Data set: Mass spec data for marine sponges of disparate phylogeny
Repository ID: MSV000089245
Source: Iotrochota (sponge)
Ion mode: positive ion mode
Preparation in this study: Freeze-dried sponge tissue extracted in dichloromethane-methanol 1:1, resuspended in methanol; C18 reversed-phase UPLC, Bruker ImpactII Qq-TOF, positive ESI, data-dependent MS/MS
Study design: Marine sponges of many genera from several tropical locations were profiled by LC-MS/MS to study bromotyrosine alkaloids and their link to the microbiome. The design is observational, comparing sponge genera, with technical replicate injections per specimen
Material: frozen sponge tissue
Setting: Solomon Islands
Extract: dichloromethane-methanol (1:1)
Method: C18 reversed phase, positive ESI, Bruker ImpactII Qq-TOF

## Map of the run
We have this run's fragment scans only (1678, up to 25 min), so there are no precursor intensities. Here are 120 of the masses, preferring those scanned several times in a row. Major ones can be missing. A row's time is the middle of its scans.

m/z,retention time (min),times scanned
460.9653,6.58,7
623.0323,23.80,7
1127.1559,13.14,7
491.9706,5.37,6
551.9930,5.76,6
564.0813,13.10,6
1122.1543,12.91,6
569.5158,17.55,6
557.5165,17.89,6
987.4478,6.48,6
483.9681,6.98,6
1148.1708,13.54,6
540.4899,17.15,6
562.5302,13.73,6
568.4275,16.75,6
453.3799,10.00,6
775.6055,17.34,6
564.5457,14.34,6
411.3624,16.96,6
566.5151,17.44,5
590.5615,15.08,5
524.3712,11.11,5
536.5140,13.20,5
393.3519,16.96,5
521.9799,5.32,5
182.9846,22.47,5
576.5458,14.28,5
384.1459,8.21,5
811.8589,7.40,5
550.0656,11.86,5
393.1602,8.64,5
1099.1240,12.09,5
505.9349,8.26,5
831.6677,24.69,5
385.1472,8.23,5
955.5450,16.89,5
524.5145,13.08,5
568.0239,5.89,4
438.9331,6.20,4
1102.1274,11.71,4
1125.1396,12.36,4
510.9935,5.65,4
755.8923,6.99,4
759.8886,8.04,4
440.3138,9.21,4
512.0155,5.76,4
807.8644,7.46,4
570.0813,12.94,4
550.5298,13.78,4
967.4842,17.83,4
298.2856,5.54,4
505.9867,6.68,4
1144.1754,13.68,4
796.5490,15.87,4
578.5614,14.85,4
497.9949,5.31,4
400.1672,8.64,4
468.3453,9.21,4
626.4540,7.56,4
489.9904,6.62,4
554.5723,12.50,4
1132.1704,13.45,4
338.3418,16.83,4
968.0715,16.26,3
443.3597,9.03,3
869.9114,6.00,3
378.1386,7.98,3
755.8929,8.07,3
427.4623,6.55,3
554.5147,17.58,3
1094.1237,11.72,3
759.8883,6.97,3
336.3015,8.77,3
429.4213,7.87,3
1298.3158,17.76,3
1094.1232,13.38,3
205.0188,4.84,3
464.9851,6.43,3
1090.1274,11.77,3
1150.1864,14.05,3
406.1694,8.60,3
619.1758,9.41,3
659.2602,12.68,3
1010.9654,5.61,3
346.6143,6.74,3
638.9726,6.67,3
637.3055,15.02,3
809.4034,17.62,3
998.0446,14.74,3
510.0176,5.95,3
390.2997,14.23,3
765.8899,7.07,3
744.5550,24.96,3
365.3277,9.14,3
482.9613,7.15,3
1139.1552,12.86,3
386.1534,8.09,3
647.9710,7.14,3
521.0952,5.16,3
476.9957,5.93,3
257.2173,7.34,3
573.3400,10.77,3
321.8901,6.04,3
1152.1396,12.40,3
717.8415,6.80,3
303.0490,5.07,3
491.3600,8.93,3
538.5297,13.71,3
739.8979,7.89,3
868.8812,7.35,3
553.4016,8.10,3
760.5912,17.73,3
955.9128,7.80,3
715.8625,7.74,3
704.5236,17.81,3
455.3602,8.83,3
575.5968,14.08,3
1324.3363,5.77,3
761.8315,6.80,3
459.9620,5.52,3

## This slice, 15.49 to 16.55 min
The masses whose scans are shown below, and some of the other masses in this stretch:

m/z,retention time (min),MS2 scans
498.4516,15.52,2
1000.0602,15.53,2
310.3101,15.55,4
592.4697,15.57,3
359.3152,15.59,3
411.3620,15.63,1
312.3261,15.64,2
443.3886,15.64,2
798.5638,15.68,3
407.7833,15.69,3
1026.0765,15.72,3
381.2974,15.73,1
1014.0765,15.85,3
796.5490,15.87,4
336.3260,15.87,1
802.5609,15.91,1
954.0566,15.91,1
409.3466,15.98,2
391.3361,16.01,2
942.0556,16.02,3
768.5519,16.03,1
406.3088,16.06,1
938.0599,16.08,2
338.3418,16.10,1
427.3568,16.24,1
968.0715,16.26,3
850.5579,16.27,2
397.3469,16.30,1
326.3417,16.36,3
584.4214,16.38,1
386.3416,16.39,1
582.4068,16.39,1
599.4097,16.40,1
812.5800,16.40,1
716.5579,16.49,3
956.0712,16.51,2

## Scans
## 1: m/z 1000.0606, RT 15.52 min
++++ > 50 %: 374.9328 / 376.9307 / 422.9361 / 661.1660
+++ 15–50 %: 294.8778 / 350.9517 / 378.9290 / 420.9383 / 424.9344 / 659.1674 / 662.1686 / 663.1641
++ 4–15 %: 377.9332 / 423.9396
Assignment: Unknown.

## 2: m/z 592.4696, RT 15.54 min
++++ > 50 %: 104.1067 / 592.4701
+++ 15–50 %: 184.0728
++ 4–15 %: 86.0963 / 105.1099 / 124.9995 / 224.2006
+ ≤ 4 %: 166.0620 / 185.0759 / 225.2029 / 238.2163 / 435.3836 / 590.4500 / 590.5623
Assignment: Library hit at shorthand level: LPC O-24:1 | C32H66NO6P | [M+H]+. Double-bond position and branching are not determined. Belongs to ether lysophosphatidylcholine.
Annotated peaks: 86.0963 = C5H12N+; 104.1067 = C5H14NO+; 124.9995 = C2H6O4P+; 166.0620 = C5H13NO3P+; 184.0728 = C5H15NO4P+; 592.4701 = C32H67NO6P+ precursor

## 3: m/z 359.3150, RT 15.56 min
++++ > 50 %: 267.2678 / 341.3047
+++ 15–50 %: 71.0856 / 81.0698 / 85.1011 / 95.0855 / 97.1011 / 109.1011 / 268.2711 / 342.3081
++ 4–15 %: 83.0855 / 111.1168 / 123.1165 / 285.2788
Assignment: Tentative: MG 18:0 (C21H42O4, [M+H]+).
Annotated peaks: 71.0856 = C5H11+; 81.0698 = C6H9+; 83.0855 = C6H11+; 85.1011 = C6H13+; 95.0855 = C7H11+; 97.1011 = C7H13+; 109.1011 = C8H13+; 111.1168 = C8H15+; 123.1165 = C9H15+; 267.2678 = C18H35O+; 285.2788 = C18H37O2+; 341.3047 = C21H41O3+

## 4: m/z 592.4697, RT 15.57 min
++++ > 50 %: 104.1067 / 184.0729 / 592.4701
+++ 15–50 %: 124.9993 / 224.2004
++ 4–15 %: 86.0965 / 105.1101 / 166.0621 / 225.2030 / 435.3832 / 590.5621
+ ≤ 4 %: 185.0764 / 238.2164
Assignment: [M+H]+ of LPC O-24:1, C32H66NO6P; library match, given at the level the spectrum supports. Double-bond position and branching are not determined. Belongs to ether lysophosphatidylcholine.
Annotated peaks: 86.0965 = C5H12N+; 104.1067 = C5H14NO+; 124.9993 = C2H6O4P+; 166.0621 = C5H13NO3P+; 184.0729 = C5H15NO4P+; 592.4701 = C32H67NO6P+ precursor

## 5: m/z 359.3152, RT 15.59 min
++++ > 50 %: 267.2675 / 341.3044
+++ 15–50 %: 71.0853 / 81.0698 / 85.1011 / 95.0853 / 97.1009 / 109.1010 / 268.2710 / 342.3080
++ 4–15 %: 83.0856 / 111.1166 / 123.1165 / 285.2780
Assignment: [M+H]+ of C21H42O4. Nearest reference: MG 18:0; the fit is partial. The spectrum gives chain length, not branching or attachment site. Compound class: monoacylglycerol.
Annotated peaks: 71.0853 = C5H11+; 81.0698 = C6H9+; 83.0856 = C6H11+; 85.1011 = C6H13+; 95.0853 = C7H11+; 97.1009 = C7H13+; 109.1010 = C8H13+; 111.1166 = C8H15+; 123.1165 = C9H15+; 267.2675 = C18H35O+; 285.2780 = C18H37O2+; 341.3044 = C21H41O3+

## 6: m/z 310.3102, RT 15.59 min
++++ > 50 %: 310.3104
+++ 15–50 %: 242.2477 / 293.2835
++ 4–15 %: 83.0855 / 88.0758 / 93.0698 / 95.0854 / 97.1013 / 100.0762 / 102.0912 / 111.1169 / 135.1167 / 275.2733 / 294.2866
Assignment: Best ion formula, uncertain: C20H40NO+. Confidence 0.54.
Annotated peaks: 83.0855 = C6H11+; 88.0758 = C4H10NO+; 93.0698 = C7H9+; 95.0854 = C7H11+; 97.1013 = C7H13+; 100.0762 = C5H10NO+; 102.0912 = C5H12NO+; 111.1169 = C8H15+; 135.1167 = C10H15+; 242.2477 = C15H32NO+; 275.2733 = C20H35+; 293.2835 = C20H37O+; 310.3104 = C20H40NO+ precursor

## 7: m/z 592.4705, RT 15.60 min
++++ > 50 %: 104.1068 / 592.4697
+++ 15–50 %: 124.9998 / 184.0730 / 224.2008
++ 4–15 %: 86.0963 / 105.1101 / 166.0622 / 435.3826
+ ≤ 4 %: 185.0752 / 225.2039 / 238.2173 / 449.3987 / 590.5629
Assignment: LPC O-24:1, C32H66NO6P, [M+H]+ (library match).
Annotated peaks: 86.0963 = C5H12N+; 104.1068 = C5H14NO+; 124.9998 = C2H6O4P+; 166.0622 = C5H13NO3P+; 184.0730 = C5H15NO4P+; 592.4697 = C32H67NO6P+ precursor

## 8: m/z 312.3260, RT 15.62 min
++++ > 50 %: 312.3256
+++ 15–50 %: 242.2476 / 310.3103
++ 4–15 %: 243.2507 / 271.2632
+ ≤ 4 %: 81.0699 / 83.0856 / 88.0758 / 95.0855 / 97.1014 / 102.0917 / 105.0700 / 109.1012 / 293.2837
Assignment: C20H42NO+; most likely C20H41NO as [M+H]+. No structure assigned. Confidence 0.98. Class: Fatty Acyls.
Possible structures for C20H41NO [M+H]+ (probability): amylamine-C15:0, CCCCCCCCCCCCCCC(=O)NCCCCC (0.15); CCCCCCCCCCCCCCC(=O)NCC(C)CC (in silico) (0.05); something else (0.80)
Annotated peaks: 81.0699 = C6H9+; 83.0856 = C6H11+; 88.0758 = C4H10NO+; 95.0855 = C7H11+; 97.1014 = C7H13+; 102.0917 = C5H12NO+; 109.1012 = C8H13+; 242.2476 = C15H32NO+; 312.3256 = C20H42NO+ precursor

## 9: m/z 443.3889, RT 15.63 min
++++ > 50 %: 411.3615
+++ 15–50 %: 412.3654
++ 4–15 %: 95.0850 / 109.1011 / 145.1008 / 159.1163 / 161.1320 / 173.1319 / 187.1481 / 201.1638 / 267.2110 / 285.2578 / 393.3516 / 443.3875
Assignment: C30H51O2+; most likely C30H50O2 as [M+H]+. No structure assigned. Confidence 0.83.
Annotated peaks: 95.0850 = C7H11+; 109.1011 = C8H13+; 145.1008 = C11H13+; 159.1163 = C12H15+; 161.1320 = C12H17+; 173.1319 = C13H17+; 187.1481 = C14H19+; 201.1638 = C15H21+; 285.2578 = C21H33+; 393.3516 = C29H45+; 411.3615 = C29H47O+; 443.3875 = C30H51O2+ precursor

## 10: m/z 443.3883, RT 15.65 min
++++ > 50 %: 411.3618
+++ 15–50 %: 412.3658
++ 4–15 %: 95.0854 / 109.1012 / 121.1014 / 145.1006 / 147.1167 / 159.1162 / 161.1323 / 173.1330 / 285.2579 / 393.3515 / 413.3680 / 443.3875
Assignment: C30H51O2+; most likely C30H50O2 as [M+H]+. No structure assigned. Confidence 0.83.
Annotated peaks: 95.0854 = C7H11+; 109.1012 = C8H13+; 121.1014 = C9H13+; 145.1006 = C11H13+; 147.1167 = C11H15+; 159.1162 = C12H15+; 161.1323 = C12H17+; 173.1330 = C13H17+; 285.2579 = C21H33+; 393.3515 = C29H45+; 411.3618 = C29H47O+; 443.3875 = C30H51O2+ precursor

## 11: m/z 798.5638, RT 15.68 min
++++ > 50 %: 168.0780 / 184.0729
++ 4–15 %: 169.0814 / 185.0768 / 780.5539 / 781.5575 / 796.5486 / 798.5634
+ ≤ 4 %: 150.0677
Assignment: Likely the lipid PC 36:4;O (C44H80NO9P, [M+H]+). Confidence 0.74.
Annotated peaks: 168.0780 = C5H15NO3P+; 184.0729 = C5H15NO4P+; 780.5539 = C44H79NO8P+; 798.5634 = C44H81NO9P+ precursor

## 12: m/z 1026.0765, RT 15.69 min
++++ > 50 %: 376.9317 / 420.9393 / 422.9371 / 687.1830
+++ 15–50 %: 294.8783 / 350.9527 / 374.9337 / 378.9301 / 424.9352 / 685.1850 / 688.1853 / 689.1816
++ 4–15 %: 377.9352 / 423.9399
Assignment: Unknown.

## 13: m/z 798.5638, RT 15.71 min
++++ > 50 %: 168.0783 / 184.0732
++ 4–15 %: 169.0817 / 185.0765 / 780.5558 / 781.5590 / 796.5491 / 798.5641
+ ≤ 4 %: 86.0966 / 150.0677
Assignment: Likely the lipid PC 36:4;O (C44H80NO9P, [M+H]+). Confidence 0.74.
Annotated peaks: 168.0783 = C5H15NO3P+; 184.0732 = C5H15NO4P+; 780.5558 = C44H79NO8P+; 798.5641 = C44H81NO9P+ precursor

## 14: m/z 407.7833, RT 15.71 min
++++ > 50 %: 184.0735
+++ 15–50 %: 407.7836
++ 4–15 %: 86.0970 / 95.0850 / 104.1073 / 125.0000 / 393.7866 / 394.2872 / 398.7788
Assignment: Small ions: 104.1073 C5H14NO+, 86.0970 C5H12N+.

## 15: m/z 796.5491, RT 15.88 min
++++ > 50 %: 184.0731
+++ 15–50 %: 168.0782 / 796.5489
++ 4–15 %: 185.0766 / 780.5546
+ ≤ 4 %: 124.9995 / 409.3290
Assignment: C44H79NO9P+; most likely C44H78NO9P as [M+H]+. No structure assigned. Confidence 0.92. Class: Glycerophospholipids.
Annotated peaks: 168.0782 = C5H15NO3P+; 184.0731 = C5H15NO4P+; 796.5489 = C44H79NO9P+ precursor

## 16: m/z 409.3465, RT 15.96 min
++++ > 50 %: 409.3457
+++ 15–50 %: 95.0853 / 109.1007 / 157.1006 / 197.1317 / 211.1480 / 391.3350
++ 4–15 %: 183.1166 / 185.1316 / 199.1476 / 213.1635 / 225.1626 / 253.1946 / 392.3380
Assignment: Best ion formula, uncertain: C29H45O+. Confidence 0.81. Class: Steroids and steroid derivatives.
Annotated peaks: 95.0853 = C7H11+; 109.1007 = C8H13+; 157.1006 = C12H13+; 183.1166 = C14H15+; 185.1316 = C14H17+; 197.1317 = C15H17+; 199.1476 = C15H19+; 211.1480 = C16H19+; 213.1635 = C16H21+; 225.1626 = C17H21+; 253.1946 = C19H25+; 391.3350 = C29H43+; 409.3457 = C29H45O+ precursor

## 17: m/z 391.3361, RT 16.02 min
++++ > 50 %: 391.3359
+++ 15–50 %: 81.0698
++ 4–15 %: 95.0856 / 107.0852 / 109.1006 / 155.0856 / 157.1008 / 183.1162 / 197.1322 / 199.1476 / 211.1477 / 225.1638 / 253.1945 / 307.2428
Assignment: The ion is C29H43+. Confidence 0.98. Class: Steroids and steroid derivatives.
Annotated peaks: 81.0698 = C6H9+; 95.0856 = C7H11+; 107.0852 = C8H11+; 109.1006 = C8H13+; 155.0856 = C12H11+; 157.1008 = C12H13+; 183.1162 = C14H15+; 197.1322 = C15H17+; 199.1476 = C15H19+; 211.1477 = C16H19+; 225.1638 = C17H21+; 253.1945 = C19H25+; 307.2428 = C23H31+; 391.3359 = C29H43+ precursor

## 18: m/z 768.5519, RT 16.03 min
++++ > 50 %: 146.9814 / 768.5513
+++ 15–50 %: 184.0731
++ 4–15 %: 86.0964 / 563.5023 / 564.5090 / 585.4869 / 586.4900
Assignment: C41H80NNaO8P+; most likely C41H80NO8P as [M+Na]+. No structure assigned. Confidence 0.71. Class: Glycerophospholipids.
Annotated peaks: 86.0964 = C5H12N+; 146.9814 = C2H5NaO4P+; 768.5513 = C41H80NNaO8P+ precursor

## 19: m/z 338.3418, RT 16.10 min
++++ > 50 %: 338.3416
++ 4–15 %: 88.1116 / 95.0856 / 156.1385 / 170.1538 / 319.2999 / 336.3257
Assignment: The ion is C22H44NO+. Confidence 0.94.
Possible structures for C22H43NO [M+H]+ (probability): N-pentylheptadec-9-enamide, CCCCCCCC=CCCCCCCCC(=O)NCCCCC (0.11); something else (0.89)
Annotated peaks: 88.1116 = C5H14N+; 95.0856 = C7H11+; 156.1385 = C9H18NO+; 170.1538 = C10H20NO+; 338.3416 = C22H44NO+ precursor

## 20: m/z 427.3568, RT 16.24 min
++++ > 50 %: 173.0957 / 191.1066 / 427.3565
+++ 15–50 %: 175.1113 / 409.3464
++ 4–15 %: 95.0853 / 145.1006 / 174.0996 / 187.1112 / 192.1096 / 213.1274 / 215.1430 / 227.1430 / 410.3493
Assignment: C29H47O2+; most likely C29H46O2 as [M+H]+. No structure assigned. Confidence 0.97. Class: Steroids and steroid derivatives.
Possible structures for C29H46O2 [M+H]+ (probability): CCC(CCC(C)C1CCC2C3=C(CCC21C)C1(C)CCC(O)CC1=CC3=O)C(C)C (0.31); something else (0.69)
Annotated peaks: 95.0853 = C7H11+; 145.1006 = C11H13+; 173.0957 = C12H13O+; 175.1113 = C12H15O+; 187.1112 = C13H15O+; 191.1066 = C12H15O2+; 213.1274 = C15H17O+; 215.1430 = C15H19O+; 227.1430 = C16H19O+; 409.3464 = C29H45O+; 427.3565 = C29H47O2+ precursor

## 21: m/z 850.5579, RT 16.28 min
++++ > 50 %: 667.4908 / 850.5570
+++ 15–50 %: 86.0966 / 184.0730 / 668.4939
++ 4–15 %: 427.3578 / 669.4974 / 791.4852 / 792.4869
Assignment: Neutral losses: C3H9N to 791.4852. Small ions: 86.0966 C5H12N+.

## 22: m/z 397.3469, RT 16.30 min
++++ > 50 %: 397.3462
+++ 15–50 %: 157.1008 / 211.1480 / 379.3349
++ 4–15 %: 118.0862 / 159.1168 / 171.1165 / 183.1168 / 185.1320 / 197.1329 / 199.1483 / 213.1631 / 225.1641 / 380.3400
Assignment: Level 4: C28H45O+.
Annotated peaks: 157.1008 = C12H13+; 159.1168 = C12H15+; 171.1165 = C13H15+; 183.1168 = C14H15+; 185.1320 = C14H17+; 197.1329 = C15H17+; 199.1483 = C15H19+; 211.1480 = C16H19+; 213.1631 = C16H21+; 225.1641 = C17H21+; 379.3349 = C28H43+; 397.3462 = C28H45O+ precursor

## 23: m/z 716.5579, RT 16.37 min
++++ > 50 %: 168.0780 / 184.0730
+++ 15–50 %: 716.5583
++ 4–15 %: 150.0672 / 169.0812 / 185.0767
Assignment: ether phosphatidylcholine; PC O-32:2; C40H78NO7P; [M+H]+.
Annotated peaks: 168.0780 = C5H15NO3P+; 184.0730 = C5H15NO4P+; 716.5583 = C40H79NO7P+ precursor

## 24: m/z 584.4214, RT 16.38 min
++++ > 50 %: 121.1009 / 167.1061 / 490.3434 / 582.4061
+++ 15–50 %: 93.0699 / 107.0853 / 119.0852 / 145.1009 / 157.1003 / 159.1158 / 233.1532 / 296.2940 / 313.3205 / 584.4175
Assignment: Small ions: 159.1158 C12H15+, 157.1003 C12H13+, 145.1009 C11H13+, 121.1009 C9H13+, 119.0852 C9H11+, 107.0853 C8H11+, 93.0699 C7H9+. Formula candidates: C38H54N3O2+ 0.10.

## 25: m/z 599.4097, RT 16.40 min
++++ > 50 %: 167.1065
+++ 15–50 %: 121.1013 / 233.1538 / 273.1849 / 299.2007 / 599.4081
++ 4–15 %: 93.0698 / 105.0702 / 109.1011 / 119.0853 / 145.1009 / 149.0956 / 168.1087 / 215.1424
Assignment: Formula candidates: C40H55O4+ 0.82. If right, neutral C40H54O4, [M+H]+. If C40H55O4+: peaks explained: 299.2007 C20H27O2+, 273.1849 C18H25O2+, 233.1538 C15H21O2+, 215.1424 C15H19O+, 167.1065 C10H15O2+, 149.0956 C10H13O+, 145.1009 C11H13+, 121.1013 C9H13+, 119.0853 C9H11+, 109.1011 C8H13+, 105.0702 C8H9+, 93.0698 C7H9+.

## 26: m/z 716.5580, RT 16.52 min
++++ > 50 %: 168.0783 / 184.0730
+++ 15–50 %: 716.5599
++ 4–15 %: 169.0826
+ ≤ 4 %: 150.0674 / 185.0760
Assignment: ether phosphatidylcholine; PC O-32:2; C40H78NO7P; [M+H]+.
Annotated peaks: 168.0783 = C5H15NO3P+; 184.0730 = C5H15NO4P+; 716.5599 = C40H79NO7P+ precursor

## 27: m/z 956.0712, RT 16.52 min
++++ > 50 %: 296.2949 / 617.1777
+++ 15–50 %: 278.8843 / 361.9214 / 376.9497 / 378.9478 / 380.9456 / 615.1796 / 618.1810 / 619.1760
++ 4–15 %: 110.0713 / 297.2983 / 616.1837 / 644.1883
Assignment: Not annotated.

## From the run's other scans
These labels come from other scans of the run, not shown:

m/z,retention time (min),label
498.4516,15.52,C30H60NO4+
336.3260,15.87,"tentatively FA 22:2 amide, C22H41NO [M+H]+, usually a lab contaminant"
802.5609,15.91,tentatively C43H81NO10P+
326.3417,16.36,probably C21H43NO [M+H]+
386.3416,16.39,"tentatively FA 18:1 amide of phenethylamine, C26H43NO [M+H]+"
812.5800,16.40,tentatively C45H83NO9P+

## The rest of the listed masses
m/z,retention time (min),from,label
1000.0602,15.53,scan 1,not assigned
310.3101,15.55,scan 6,tentatively C20H40NO+
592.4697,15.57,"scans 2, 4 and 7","putatively LPC O-24:1, C32H66NO6P [M+H]+"
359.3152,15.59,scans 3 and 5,"tentatively MG 18:0 or an isomer, C21H42O4 [M+H]+"
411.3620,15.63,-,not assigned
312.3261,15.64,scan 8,probably C20H41NO [M+H]+
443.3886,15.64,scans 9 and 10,probably C30H50O2 [M+H]+
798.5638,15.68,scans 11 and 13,"likely PC 36:4;O, C44H80NO9P [M+H]+"
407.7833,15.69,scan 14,not assigned
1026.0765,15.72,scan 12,not assigned
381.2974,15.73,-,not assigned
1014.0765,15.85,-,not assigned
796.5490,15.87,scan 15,probably C44H78NO9P [M+H]+
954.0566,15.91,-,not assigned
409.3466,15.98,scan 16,tentatively C29H45O+
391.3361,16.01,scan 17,C29H43+
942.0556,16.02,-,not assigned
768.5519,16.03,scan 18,probably C41H80NO8P [M+Na]+
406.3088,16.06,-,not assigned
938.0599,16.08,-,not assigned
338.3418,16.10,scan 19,C22H44NO+
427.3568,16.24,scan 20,probably C29H46O2 [M+H]+
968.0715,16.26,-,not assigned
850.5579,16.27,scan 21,not assigned
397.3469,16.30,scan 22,C28H45O+
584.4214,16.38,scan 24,not assigned
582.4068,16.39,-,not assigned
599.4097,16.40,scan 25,not assigned
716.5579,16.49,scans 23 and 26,"PC O-32:2, C40H78NO7P [M+H]+"
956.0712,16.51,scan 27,not assigned